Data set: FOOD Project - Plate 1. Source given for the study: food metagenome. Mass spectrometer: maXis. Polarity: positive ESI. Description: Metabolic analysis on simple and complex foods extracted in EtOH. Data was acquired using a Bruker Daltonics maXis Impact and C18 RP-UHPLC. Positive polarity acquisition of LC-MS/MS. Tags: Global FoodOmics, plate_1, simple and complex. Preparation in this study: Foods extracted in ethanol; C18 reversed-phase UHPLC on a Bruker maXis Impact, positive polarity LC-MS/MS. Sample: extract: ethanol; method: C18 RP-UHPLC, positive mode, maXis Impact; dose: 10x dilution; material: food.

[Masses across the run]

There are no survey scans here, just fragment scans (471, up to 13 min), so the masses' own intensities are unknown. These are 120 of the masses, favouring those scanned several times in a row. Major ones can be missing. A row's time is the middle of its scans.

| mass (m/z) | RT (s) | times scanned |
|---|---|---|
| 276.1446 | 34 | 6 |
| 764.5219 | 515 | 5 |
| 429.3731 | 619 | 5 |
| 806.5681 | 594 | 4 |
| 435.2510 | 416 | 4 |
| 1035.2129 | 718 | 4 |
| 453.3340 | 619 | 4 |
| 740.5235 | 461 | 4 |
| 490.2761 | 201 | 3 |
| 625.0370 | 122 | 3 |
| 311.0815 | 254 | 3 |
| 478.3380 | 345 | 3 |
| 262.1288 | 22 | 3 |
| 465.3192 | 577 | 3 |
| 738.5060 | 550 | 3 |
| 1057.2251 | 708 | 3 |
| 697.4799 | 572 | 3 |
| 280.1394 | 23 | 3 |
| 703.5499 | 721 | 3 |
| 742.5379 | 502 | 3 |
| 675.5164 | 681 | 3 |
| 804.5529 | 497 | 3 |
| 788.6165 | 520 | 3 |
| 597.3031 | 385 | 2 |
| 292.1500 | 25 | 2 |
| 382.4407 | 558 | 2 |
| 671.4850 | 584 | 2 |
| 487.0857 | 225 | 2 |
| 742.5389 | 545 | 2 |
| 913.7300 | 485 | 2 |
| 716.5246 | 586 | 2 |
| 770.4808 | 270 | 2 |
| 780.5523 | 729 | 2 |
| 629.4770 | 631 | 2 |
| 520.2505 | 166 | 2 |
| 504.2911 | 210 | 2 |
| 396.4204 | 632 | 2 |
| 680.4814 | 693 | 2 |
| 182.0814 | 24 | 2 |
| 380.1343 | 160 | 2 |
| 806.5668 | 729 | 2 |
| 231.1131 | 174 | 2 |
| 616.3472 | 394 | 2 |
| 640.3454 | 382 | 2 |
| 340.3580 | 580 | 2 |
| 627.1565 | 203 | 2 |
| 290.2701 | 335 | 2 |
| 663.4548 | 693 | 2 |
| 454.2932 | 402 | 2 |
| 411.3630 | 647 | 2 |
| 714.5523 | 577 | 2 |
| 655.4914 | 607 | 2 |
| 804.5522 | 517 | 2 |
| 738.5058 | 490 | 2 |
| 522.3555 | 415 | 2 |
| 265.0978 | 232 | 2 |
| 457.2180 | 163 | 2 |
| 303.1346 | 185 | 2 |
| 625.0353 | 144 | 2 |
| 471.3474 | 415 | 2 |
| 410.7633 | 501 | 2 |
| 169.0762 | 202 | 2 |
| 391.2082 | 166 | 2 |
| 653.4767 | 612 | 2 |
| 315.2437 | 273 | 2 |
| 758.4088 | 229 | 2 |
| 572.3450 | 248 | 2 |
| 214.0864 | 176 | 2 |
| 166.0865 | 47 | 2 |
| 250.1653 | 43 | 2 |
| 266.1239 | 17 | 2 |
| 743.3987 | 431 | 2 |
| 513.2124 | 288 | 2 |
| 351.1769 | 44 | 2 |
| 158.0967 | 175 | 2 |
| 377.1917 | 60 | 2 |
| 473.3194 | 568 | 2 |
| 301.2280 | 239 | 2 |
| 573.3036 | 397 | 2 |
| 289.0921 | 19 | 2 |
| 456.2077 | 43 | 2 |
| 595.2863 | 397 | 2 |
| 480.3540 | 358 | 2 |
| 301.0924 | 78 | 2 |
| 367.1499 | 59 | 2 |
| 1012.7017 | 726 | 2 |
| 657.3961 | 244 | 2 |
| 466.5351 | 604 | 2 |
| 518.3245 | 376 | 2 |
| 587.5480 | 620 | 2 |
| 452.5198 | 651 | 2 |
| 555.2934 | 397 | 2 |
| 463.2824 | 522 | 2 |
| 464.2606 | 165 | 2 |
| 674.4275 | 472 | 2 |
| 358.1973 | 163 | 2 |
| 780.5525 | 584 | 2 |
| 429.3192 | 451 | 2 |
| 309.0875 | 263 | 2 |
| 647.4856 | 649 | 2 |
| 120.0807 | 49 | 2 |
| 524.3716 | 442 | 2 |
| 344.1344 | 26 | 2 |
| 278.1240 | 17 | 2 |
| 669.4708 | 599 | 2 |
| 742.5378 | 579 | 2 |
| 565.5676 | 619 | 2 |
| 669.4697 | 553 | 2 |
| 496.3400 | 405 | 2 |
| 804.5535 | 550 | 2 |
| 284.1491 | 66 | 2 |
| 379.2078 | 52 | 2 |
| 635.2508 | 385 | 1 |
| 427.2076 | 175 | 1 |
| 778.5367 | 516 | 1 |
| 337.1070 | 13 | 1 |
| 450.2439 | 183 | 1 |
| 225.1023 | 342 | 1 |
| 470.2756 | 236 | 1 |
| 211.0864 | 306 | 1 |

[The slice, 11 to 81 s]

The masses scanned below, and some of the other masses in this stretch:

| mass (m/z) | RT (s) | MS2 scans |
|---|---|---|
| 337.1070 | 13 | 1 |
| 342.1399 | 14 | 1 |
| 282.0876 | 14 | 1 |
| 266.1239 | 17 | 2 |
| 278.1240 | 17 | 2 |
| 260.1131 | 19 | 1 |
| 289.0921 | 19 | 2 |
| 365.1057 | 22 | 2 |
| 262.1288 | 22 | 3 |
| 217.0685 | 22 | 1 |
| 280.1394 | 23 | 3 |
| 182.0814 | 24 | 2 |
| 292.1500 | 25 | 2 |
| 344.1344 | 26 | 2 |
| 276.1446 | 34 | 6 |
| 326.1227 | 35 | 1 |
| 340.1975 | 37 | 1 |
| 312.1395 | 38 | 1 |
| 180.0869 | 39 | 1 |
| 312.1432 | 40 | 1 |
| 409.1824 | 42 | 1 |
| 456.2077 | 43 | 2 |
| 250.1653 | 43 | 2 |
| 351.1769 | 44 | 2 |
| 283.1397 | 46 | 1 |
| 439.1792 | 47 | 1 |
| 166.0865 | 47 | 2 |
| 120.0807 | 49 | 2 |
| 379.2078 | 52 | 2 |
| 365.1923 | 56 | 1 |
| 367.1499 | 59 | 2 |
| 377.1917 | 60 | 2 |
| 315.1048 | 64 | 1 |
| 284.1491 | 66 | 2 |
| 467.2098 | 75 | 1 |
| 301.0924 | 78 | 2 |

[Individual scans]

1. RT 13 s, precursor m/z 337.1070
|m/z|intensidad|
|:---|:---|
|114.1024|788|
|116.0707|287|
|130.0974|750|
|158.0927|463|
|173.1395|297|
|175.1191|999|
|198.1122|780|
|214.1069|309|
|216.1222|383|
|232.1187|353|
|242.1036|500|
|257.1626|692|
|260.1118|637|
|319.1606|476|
By mass alone: 158.0927 C6H12N3O2+, 130.0974 C5H12N3O+, 116.0707 C5H10NO2+, 114.1024 C5H12N3+.

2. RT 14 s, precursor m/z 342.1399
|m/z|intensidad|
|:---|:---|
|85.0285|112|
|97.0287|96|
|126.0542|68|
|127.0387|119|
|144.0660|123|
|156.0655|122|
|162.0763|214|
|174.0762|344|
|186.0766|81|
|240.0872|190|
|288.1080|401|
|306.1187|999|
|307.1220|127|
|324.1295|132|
Ion C12H24NO10+, likely [M+H]+ of C12H23NO10; structure open. Confidence 0.97.
Assigned peaks:
85.0285: C4H5O2+
97.0287: C5H5O2+
126.0542: C6H8NO2+
127.0387: C6H7O3+
144.0660: C6H10NO3+
156.0655: C7H10NO3+
162.0763: C6H12NO4+
174.0762: C7H12NO4+
186.0766: C8H12NO4+
240.0872: C11H14NO5+
288.1080: C12H18NO7+ (loss of 3 H2O)
306.1187: C12H20NO8+ (loss of 2 H2O)
324.1295: C12H22NO9+ (loss of H2O)

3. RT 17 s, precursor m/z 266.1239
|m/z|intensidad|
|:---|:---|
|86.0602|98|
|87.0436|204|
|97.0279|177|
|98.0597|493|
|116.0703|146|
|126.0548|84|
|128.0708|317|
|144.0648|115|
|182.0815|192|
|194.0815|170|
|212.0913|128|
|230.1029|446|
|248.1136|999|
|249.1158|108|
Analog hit: a known compound | O=CC(NCC(O)C(O)CO)C(O)C(O)C(O)CO | [M+H]+ | delta -18.0106 | -H2O. Ion formula C10H20NO7+. The scaffold is a hypothesis.
Assigned peaks:
86.0602: C4H8NO+
87.0436: C4H7O2+
97.0279: C5H5O2+
98.0597: C5H8NO+
116.0703: C5H10NO2+
126.0548: C6H8NO2+
128.0708: C6H10NO2+
144.0648: C6H10NO3+
182.0815: C9H12NO3+
194.0815: C10H12NO3+
212.0913: C10H14NO4+ (loss of 3 H2O)
230.1029: C10H16NO5+ (loss of 2 H2O)
248.1136: C10H18NO6+ (loss of H2O)

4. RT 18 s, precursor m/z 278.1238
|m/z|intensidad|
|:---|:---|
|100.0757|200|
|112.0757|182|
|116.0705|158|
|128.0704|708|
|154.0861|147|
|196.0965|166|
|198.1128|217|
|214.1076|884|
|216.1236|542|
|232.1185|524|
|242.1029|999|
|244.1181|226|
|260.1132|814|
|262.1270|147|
Ion C11H20NO7+, likely [M+H]+ of C11H19NO7; structure open. Confidence 0.98. Class: Carboxylic acids and derivatives.
Assigned peaks:
100.0757: C5H10NO+
112.0757: C6H10NO+
116.0705: C5H10NO2+
128.0704: C6H10NO2+
154.0861: C8H12NO2+
196.0965: C10H14NO3+
198.1128: C10H16NO3+ (loss of CH4O4)
214.1076: C10H16NO4+ (loss of CH2O2 + H2O)
216.1236: C10H18NO4+ (loss of CH2O3)
232.1185: C10H18NO5+ (loss of CH2O2)
242.1029: C11H16NO5+ (loss of 2 H2O)
260.1132: C11H18NO6+ (loss of H2O)
Possible structures for C11H19NO7 [M+H]+ (probability):
O=C(CN1CCCC1C(=O)O)C(O)C(O)C(O)CO (0.25)
O=C(O)C1CCCN1CC1(O)OCC(O)C(O)C1O (0.12)
N-(1-Deoxy-1-fructosyl)proline, O=C(O)C1CCCN1CC1(O)OC(CO)C(O)C1O (0.07)
O=C(O)C1CCCN1C1C(O)OC(CO)C(O)C1O (0.05)
something else (0.51)

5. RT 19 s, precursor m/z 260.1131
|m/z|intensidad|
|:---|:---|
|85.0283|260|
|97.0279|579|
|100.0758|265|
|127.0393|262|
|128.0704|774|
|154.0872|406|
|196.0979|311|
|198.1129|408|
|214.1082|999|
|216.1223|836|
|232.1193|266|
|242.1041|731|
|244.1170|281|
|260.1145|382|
Elutes with scan 4, and together they fit one molecule, C11H19NO7, as [M+H]+ there and [M+H-H2O]+ here. That would make the ion C11H18NO6+.
Assigned peaks:
85.0283: C4H5O2+
97.0279: C5H5O2+
100.0758: C5H10NO+
127.0393: C6H7O3+
128.0704: C6H10NO2+
198.1129: C10H16NO3+ (loss of CH2O3)
214.1082: C10H16NO4+ (loss of CH2O2)
216.1223: C10H18NO4+ (loss of CO2)
260.1145: precursor
Possible structures for C11H19NO7 [M+H-H2O]+ (probability):
O=C(CN1CCCC1C(=O)O)C(O)C(O)C(O)CO (0.18)
CC(C)C(N=CC1(O)OCC(O)C(O)C1O)C(=O)O (0.05)
something else (0.77)

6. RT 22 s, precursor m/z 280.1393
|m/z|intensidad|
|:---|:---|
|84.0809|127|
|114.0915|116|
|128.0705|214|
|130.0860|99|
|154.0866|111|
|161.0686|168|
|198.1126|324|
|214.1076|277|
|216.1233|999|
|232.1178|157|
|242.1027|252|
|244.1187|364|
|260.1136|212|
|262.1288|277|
Ion C11H22NO7+, likely [M+H]+ of C11H21NO7; structure open. Confidence 0.96. Class: Carboxylic acids and derivatives.
Assigned peaks:
84.0809: C5H10N+
114.0915: C6H12NO+
128.0705: C6H10NO2+
130.0860: C6H12NO2+
154.0866: C8H12NO2+
198.1126: C10H16NO3+
214.1076: C10H16NO4+
216.1233: C10H18NO4+ (loss of CH2O2 + H2O)
232.1178: C10H18NO5+ (loss of CH4O2)
244.1187: C11H18NO5+ (loss of 2 H2O)
262.1288: C11H20NO6+ (loss of H2O)
Possible structures for C11H21NO7 [M+H]+ (probability):
CC(C)C(NCC(=O)C(O)C(O)C(O)CO)C(=O)O (0.22)
N-(1-Deoxy-1-fructosyl)valine, CC(C)C(NCC1(O)OC(CO)C(O)C1O)C(=O)O (0.20)
N-(1-deoxy-fructopyranos-1-yl)-valine betaine, CC(C)C(NCC1(O)OCC(O)C(O)C1O)C(=O)O (0.19)
CC(C)C(NC(C=O)C(O)C(O)C(O)CO)C(=O)O (0.08)
something else (0.31)

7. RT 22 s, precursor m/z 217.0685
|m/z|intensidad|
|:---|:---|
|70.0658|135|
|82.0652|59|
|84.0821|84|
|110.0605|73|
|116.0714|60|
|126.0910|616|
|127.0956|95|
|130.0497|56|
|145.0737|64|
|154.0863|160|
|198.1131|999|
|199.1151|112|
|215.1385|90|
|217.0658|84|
By mass alone: 110.0605 C6H8NO+, 82.0652 C5H8N+.

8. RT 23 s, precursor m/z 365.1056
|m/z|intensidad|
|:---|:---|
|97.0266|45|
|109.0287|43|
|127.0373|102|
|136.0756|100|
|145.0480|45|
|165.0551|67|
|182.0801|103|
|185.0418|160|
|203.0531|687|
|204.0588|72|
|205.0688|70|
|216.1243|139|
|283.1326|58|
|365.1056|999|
Composition C12H22NaO11+; not identified further. Confidence 1.00.
Assigned peaks:
97.0266: C3H6NaO2+
109.0287: C6H5O2+
127.0373: C4H8NaO3+
165.0551: C9H9O3+
185.0418: C6H10NaO5+
203.0531: C6H12NaO6+
205.0688: C6H14NaO6+
365.1056: precursor

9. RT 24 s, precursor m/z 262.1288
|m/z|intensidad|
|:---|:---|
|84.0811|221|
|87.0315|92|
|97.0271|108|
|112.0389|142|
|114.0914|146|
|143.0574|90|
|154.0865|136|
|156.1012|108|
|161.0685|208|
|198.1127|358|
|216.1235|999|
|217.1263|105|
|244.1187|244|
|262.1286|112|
Appears at about the same time as scan 6, and the two masses fit one molecule, C11H21NO7, as [M+H]+ there and [M+H-H2O]+ here. That would make the ion C11H20NO6+.
Assigned peaks:
84.0811: C5H10N+
112.0389: C5H6NO2+
114.0914: C6H12NO+
154.0865: C8H12NO2+
156.1012: C8H14NO2+
198.1127: C10H16NO3+ (loss of CH2O2 + H2O)
216.1235: C10H18NO4+ (loss of CH2O2)
244.1187: C11H18NO5+ (loss of H2O)
262.1286: precursor

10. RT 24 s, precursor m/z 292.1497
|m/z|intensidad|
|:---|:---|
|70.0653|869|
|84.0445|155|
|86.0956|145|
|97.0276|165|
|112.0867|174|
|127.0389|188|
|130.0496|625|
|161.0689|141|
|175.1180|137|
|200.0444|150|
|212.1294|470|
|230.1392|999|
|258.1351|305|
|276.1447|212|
Precursor loses C6H12O6 to 112.0867. By mass alone: 130.0496 C5H8NO3+, 127.0389 C6H7O3+, 112.0867 C5H10N3+, 84.0445 C4H6NO+, 70.0653 C4H8N+. Often a marker: 84.0445 (glutamate or glutamine fragment), 70.0653 (proline immonium); isomers are possible.

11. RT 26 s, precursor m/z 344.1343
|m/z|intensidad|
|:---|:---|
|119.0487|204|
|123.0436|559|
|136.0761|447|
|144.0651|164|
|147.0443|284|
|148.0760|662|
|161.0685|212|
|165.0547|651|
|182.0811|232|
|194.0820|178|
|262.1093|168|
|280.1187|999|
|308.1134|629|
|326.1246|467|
Likely N-Fructosyl tyrosine, O=C(O)C(Cc1ccc(O)cc1)NCC1(O)OC(CO)C(O)C1O or a close isomer (C15H21NO8, [M+H]+). Confidence 0.81. Class: Carboxylic acids and derivatives.
Assigned peaks:
119.0487: C8H7O+
123.0436: C7H7O2+
136.0761: C8H10NO+
144.0651: C6H10NO3+
147.0443: C9H7O2+
148.0760: C9H10NO+
165.0547: C9H9O3+
182.0811: C9H12NO3+
194.0820: C10H12NO3+
280.1187: C14H18NO5+ (loss of CH2O2 + H2O)
308.1134: C15H18NO6+ (loss of 2 H2O)
Possible structures for C15H21NO8 [M+H]+ (probability):
N-(1-deoxy-fructopyranos-1-yl)-tyrosine betaine, O=C(O)C(Cc1ccc(O)cc1)NCC1(O)OCC(O)C(O)C1O (0.16)
N-Fructosyl tyrosine, O=C(O)C(Cc1ccc(O)cc1)NCC1(O)OC(CO)C(O)C1O (0.16)
O=C(O)C(Cc1ccc(O)cc1)NCC(=O)C(O)C(O)C(O)CO (0.04)
something else (0.64)

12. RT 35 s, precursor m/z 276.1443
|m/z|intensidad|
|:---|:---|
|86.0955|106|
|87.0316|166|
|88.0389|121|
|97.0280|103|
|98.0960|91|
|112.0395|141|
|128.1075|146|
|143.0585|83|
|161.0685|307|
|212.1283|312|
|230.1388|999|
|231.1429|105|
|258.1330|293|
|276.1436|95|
Composition C12H22NO6+; not identified further. Confidence 1.00. Class: Carboxylic acids and derivatives.
Assigned peaks:
86.0955: C5H12N+
88.0389: C3H6NO2+
97.0280: C5H5O2+
98.0960: C6H12N+
112.0395: C5H6NO2+
128.1075: C7H14NO+
212.1283: C11H18NO3+ (loss of CH2O2 + H2O)
230.1388: C11H20NO4+ (loss of CH2O2)
258.1330: C12H20NO5+ (loss of H2O)
276.1436: precursor

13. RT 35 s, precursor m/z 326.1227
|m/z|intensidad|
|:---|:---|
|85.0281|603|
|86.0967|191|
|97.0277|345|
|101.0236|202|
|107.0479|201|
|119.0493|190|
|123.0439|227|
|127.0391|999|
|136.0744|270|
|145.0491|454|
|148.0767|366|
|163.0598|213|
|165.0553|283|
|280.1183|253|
Composition C15H20NO7+; not identified further. Confidence 0.98.
Assigned peaks:
85.0281: C4H5O2+
86.0967: C5H12N+
97.0277: C5H5O2+
101.0236: C4H5O3+
119.0493: C8H7O+
123.0439: C7H7O2+
127.0391: C6H7O3+
145.0491: C6H9O4+
163.0598: C6H11O5+
165.0553: C9H9O3+
280.1183: C14H18NO5+ (loss of CH2O2)

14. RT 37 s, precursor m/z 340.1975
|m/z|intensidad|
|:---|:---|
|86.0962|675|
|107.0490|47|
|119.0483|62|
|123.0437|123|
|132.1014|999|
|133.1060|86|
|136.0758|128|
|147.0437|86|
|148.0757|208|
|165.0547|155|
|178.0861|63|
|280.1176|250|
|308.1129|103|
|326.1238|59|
Ranked ion formulas (unconfirmed): C14H30NO8+, score 0.33. By mass alone: 136.0758 C8H10NO+, 132.1014 C6H14NO2+, 123.0437 C7H7O2+, 86.0962 C5H12N+. Often a marker: 86.0962 (leucine or isoleucine immonium); isomers are possible.

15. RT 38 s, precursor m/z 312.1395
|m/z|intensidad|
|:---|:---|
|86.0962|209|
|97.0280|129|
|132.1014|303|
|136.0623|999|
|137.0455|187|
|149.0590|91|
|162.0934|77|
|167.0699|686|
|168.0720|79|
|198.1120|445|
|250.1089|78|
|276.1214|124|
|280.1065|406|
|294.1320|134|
By mass alone: 137.0455 C5H5N4O+, 132.1014 C6H14NO2+, 97.0280 C5H5O2+, 86.0962 C5H12N+. Often a marker: 86.0962 (leucine or isoleucine immonium); isomers are possible.

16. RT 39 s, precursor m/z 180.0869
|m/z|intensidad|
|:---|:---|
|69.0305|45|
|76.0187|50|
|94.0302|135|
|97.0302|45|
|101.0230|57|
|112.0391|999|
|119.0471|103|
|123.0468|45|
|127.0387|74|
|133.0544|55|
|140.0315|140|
Tentative composition C6H14NO5+. Confidence 0.86.
Assigned peaks:
101.0230: C4H5O3+
112.0391: C5H6NO2+
127.0387: C6H7O3+ (loss of 2 H2O + NH3)
Possible structures for C6H13NO5 [M+H]+ (probability):
5-aminooxy-2-methoxyoxane-3,4-diol, COC1OCC(ON)C(O)C1O (0.09)
5-amino-2,3-dihydroxy-4-methoxypentanoic acid, COC(CN)C(O)C(O)C(=O)O (0.05)
2-(aminooxymethyl)-5-methoxyoxolane-3,4-diol, COC1OC(CON)C(O)C1O (0.04)
6-[(hydroxyamino)methyl]-3-methoxy-1,4-dioxan-2-ol, COC1OCC(CNO)OC1O (0.03)
something else (0.79)

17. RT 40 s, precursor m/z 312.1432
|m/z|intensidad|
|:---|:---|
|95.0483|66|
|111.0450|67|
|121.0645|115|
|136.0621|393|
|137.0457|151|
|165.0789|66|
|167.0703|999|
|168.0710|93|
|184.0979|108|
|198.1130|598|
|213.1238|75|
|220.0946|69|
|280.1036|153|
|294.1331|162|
Precursor loses H2O to 294.1331. By mass alone: 167.0703 C9H11O3+, 137.0457 C5H5N4O+, 121.0645 C8H9O+.

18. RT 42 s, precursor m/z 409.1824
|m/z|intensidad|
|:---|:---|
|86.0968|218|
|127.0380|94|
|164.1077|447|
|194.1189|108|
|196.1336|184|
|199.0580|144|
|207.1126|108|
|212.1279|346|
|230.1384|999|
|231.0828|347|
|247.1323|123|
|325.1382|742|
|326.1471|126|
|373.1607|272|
Ion C16H29N2O10+, likely [M+H]+ of C16H28N2O10; structure open. Confidence 0.78. Class: Carboxylic acids and derivatives.
Assigned peaks:
86.0968: C5H12N+
127.0380: C6H7O3+
164.1077: C10H14NO+
196.1336: C11H18NO2+
207.1126: C11H15N2O2+
212.1279: C11H18NO3+
230.1384: C11H20NO4+
231.0828: C5H15N2O8+
247.1323: C15H19O3+
325.1382: C15H21N2O6+
326.1471: C15H22N2O6+•
373.1607: C16H25N2O8+ (loss of 2 H2O)
Possible structures for C16H28N2O10 [M+H]+ (probability):
N-(1-deoxyfructos-1-yl)-isoleucyl-aspartate, CCC(C)C(NCC1(O)OCC(O)C(O)C1O)C(=O)NC(CC(=O)O)C(=O)O (0.39)
CCC(C)C(NCC(=O)C(O)C(O)C(O)CO)C(=O)NC(CC(=O)O)C(=O)O (in silico) (0.03)
CCC(C)C(NC1(CO)OCC(O)C(O)C1O)C(=O)NC(CC(=O)O)C(=O)O (0.03)
CC(C)CC(NCC(=O)C(O)C(O)C(O)CO)C(=O)NC(CC(=O)O)C(=O)O (in silico) (0.03)
something else (0.52)

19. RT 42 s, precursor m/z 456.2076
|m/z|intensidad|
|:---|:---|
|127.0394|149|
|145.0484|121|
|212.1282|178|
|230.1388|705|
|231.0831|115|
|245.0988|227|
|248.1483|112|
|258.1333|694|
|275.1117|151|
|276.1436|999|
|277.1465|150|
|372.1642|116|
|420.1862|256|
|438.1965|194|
Ion C18H34NO12+, likely [M+H]+ of C18H33NO12; structure open. Confidence 0.95.
Assigned peaks:
127.0394: C6H7O3+
212.1282: C11H18NO3+
230.1388: C11H20NO4+
248.1483: C11H22NO5+
258.1333: C12H20NO5+
275.1117: C12H19O7+
276.1436: C12H22NO6+
372.1642: C17H26NO8+
420.1862: C18H30NO10+ (loss of 2 H2O)
438.1965: C18H32NO11+ (loss of H2O)
Possible structures for C18H33NO12 [M+H]+ (probability):
CC(C)CC(NCC1(O)OCC(O)C(OC2OC(CO)C(O)C(O)C2O)C1O)C(=O)O (0.23)
CC(C)CC(NCC1(O)OC(CO)C(OC2OC(CO)C(O)C(O)C2O)C1O)C(=O)O (0.13)
something else (0.64)

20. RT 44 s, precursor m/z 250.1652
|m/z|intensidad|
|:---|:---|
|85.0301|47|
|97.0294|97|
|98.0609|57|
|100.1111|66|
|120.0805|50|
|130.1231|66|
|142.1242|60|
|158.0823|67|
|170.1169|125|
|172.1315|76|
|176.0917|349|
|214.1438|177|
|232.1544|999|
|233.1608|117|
Ion C11H24NO5+, likely [M+H]+ of C11H23NO5; structure open. Confidence 0.97. Class: Organooxygen compounds.
Assigned peaks:
98.0609: C5H8NO+
100.1111: C6H14N+
120.0805: C8H10N+
130.1231: C7H16NO+
170.1169: C9H16NO2+
176.0917: C7H14NO4+ (loss of C4H10O)
214.1438: C11H20NO3+ (loss of 2 H2O)
232.1544: C11H22NO4+ (loss of H2O)
Possible structures for C11H23NO5 [M+H]+ (probability):
3,4,5,6-tetrahydroxy-2-(pentylamino)hexanal, CCCCCNC(C=O)C(O)C(O)C(O)CO (0.17)
CC(C)CCNC(C=O)C(O)C(O)C(O)CO (in silico) (0.06)
CC(C)CCNCC1OC(O)(CO)C(O)C1O (0.04)
something else (0.73)

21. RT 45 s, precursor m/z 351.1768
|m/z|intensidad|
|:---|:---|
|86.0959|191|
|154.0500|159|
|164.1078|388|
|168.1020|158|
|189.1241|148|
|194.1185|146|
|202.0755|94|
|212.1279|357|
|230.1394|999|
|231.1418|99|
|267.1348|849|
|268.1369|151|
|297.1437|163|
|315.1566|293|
Ion C14H27N2O8+, likely [M+H]+ of C14H26N2O8; structure open. Confidence 0.99. Class: Carboxylic acids and derivatives.
Assigned peaks:
86.0959: C5H12N+
154.0500: C7H8NO3+
164.1078: C10H14NO+
168.1020: C9H14NO2+
189.1241: C8H17N2O3+
212.1279: C11H18NO3+
230.1394: C11H20NO4+
297.1437: C14H21N2O5+ (loss of 3 H2O)
Possible structures for C14H26N2O8 [M+H]+ (probability):
CC(C)CC(NCC(=O)C(O)C(O)C(O)CO)C(=O)NCC(=O)O (in silico) (0.10)
CCC(C)C(NCC(=O)C(O)C(O)C(O)CO)C(=O)NCC(=O)O (in silico) (0.04)
something else (0.86)

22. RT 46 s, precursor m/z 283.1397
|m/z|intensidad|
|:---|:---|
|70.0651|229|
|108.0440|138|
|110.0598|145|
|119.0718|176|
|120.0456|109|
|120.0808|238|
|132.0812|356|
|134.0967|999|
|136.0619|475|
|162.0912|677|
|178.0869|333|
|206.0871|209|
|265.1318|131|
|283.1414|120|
Ion C12H19N4O4+, likely [M+H]+ of C12H18N4O4; structure open. Confidence 0.90. Class: Carboxylic acids and derivatives.
Assigned peaks:
70.0651: C4H8N+
108.0440: C6H6NO+
110.0598: C6H8NO+
120.0808: C8H10N+
132.0812: C9H10N+
134.0967: C9H12N+
162.0912: C10H12NO+
178.0869: C10H12NO2+
283.1414: precursor

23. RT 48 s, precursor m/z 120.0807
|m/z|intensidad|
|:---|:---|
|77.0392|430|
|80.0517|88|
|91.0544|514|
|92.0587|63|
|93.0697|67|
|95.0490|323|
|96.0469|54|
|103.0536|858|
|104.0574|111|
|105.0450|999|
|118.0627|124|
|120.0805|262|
Composition C8H10N+; not identified further. May be an in-source fragment. Confidence 1.00.
Assigned peaks:
77.0392: C6H5+ (loss of C2H5N)
91.0544: C7H7+ (loss of CH3N)
93.0697: C7H9+ (loss of HCN)
103.0536: C8H7+ (loss of NH3)
120.0805: precursor

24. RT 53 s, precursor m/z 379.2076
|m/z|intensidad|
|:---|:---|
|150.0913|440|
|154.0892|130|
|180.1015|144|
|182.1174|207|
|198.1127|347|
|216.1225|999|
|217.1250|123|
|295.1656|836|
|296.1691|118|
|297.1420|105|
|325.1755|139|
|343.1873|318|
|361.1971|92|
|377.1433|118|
Ion C16H31N2O8+, likely [M+H]+ of C16H30N2O8; structure open. Confidence 0.98.
Assigned peaks:
150.0913: C9H12NO+
180.1015: C10H14NO2+
182.1174: C10H16NO2+
198.1127: C10H16NO3+
216.1225: C10H18NO4+
295.1656: C15H23N2O4+
325.1755: C16H25N2O5+ (loss of 3 H2O)
343.1873: C16H27N2O6+ (loss of 2 H2O)
361.1971: C16H29N2O7+ (loss of H2O)
Possible structures for C16H30N2O8 [M+H]+ (probability):
CC(C)C(NC(=O)C(NCC(=O)C(O)C(O)C(O)CO)C(C)C)C(=O)O (in silico) (0.10)
CC(C)C(NC(=O)C(NCC1(O)OCC(O)C(O)C1O)C(C)C)C(=O)O (in silico) (0.04)
something else (0.86)

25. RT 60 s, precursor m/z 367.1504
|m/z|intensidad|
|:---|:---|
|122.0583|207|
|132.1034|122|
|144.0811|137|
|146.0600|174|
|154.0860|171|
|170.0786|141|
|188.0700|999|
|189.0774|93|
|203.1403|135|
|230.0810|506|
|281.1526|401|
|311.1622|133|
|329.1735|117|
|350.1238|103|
Ion C17H23N2O7+, likely [M+H]+ of C17H22N2O7; structure open. Confidence 0.77.
Assigned peaks:
144.0811: C10H10N+
146.0600: C9H8NO+
154.0860: C8H12NO2+
188.0700: C11H10NO2+
230.0810: C13H12NO3+
350.1238: C17H20NO7+ (loss of NH3)

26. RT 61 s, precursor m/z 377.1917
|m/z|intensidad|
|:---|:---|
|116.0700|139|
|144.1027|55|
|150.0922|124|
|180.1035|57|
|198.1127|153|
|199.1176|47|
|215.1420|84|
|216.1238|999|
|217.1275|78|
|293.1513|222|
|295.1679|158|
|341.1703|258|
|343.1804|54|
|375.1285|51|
Ion C16H29N2O8+, likely [M+H]+ of C16H28N2O8; structure open. Confidence 0.83. Class: Carboxylic acids and derivatives. This scan alone may not settle the call.
Assigned peaks:
116.0700: C5H10NO2+
144.1027: C7H14NO2+
150.0922: C9H12NO+
198.1127: C10H16NO3+
215.1420: C15H19O+
216.1238: C10H18NO4+
341.1703: C16H25N2O6+ (loss of 2 H2O)

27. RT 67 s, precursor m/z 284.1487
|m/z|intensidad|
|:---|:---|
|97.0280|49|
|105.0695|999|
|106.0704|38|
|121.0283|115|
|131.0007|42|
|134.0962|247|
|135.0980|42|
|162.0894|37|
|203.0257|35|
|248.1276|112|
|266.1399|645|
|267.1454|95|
Ion C14H22NO5+, likely [M+H]+ of C14H21NO5; structure open. Confidence 0.98.
Assigned peaks:
97.0280: C5H5O2+
105.0695: C8H9+
121.0283: C7H5O2+
134.0962: C9H12N+
248.1276: C14H18NO3+ (loss of 2 H2O)
Possible structures for C14H21NO5 [M+H]+ (probability):
3,4,5,6-tetrahydroxy-2-(2-phenylethylamino)hexanal, O=CC(NCCc1ccccc1)C(O)C(O)C(O)CO (0.14)
OCC1OC(O)(CNCCc2ccccc2)C(O)C1O (in silico) (0.05)
OC1COC(O)(CNCCc2ccccc2)C(O)C1O (in silico) (0.05)
OCC1(O)OC(CNCCc2ccccc2)C(O)C1O (0.03)
something else (0.73)

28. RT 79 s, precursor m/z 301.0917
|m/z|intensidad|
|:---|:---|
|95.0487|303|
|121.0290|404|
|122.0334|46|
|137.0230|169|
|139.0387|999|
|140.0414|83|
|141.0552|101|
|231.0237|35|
Ion C13H17O8+, likely [M+H]+ of C13H16O8; structure open. Confidence 0.95.
Assigned peaks:
95.0487: C6H7O+
121.0290: C7H5O2+
137.0230: C7H5O3+
139.0387: C7H7O3+
141.0552: C7H9O3+
Possible structures for C13H16O8 [M+H]+ (probability):
Benzoic acid + 1O, O-Hex, O=C(O)c1ccc(OC2OC(CO)C(O)C(O)C2O)cc1 (0.10)
1-(4-Hydroxybenzoyl)glucose, O=C(OC1OC(CO)C(O)C(O)C1O)c1ccc(O)cc1 (0.09)
something else (0.81)

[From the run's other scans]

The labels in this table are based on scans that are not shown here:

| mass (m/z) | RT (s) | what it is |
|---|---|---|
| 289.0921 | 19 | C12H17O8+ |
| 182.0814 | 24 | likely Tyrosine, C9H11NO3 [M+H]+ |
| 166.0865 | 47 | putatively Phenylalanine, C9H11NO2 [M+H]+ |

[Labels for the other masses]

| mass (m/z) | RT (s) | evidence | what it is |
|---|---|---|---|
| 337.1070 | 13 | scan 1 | not assigned |
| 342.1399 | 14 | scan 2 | probably C12H23NO10 [M+H]+ |
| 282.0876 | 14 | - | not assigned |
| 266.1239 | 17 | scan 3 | C10H20NO7+ |
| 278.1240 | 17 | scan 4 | probably C11H19NO7 [M+H]+ |
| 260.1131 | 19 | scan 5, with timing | probably [M+H-H2O]+ of the molecule that gives 278.1240 (C11H19NO7) |
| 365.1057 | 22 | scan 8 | C12H22NaO11+ |
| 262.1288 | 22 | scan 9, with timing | probably [M+H-H2O]+ of the molecule that gives 280.1394 (C11H21NO7) |
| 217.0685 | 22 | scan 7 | not assigned |
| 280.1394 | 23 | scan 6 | probably C11H21NO7 [M+H]+ |
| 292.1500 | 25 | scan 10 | not assigned |
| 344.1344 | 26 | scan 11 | likely N-Fructosyl tyrosine or an isomer, C15H21NO8 [M+H]+ |
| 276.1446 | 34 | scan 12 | C12H22NO6+ |
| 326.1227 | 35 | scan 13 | C15H20NO7+ |
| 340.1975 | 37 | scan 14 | not assigned |
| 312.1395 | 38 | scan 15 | not assigned |
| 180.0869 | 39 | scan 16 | tentatively C6H14NO5+ |
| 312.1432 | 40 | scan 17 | not assigned |
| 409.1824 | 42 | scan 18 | probably C16H28N2O10 [M+H]+ |
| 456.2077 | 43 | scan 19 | probably C18H33NO12 [M+H]+ |
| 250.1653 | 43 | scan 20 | probably C11H23NO5 [M+H]+ |
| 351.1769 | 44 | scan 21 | probably C14H26N2O8 [M+H]+ |
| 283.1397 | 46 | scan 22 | probably C12H18N4O4 [M+H]+ |
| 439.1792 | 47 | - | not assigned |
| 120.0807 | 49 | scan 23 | C8H10N+ |
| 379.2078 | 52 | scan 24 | probably C16H30N2O8 [M+H]+ |
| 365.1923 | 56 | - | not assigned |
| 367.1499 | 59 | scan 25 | probably C17H22N2O7 [M+H]+ |
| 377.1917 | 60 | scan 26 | probably C16H28N2O8 [M+H]+ |
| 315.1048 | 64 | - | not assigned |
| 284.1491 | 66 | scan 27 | probably C14H21NO5 [M+H]+ |
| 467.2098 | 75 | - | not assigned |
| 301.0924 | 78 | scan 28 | probably C13H16O8 [M+H]+ |

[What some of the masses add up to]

- At 17 s, 2 masses probably come from one molecule, C11H19NO7: 278.1240 [M+H]+ and 260.1131 [M+H-H2O]+.
- At 23 s, 2 masses probably come from one molecule, C11H21NO7: 280.1394 [M+H]+ and 262.1288 [M+H-H2O]+.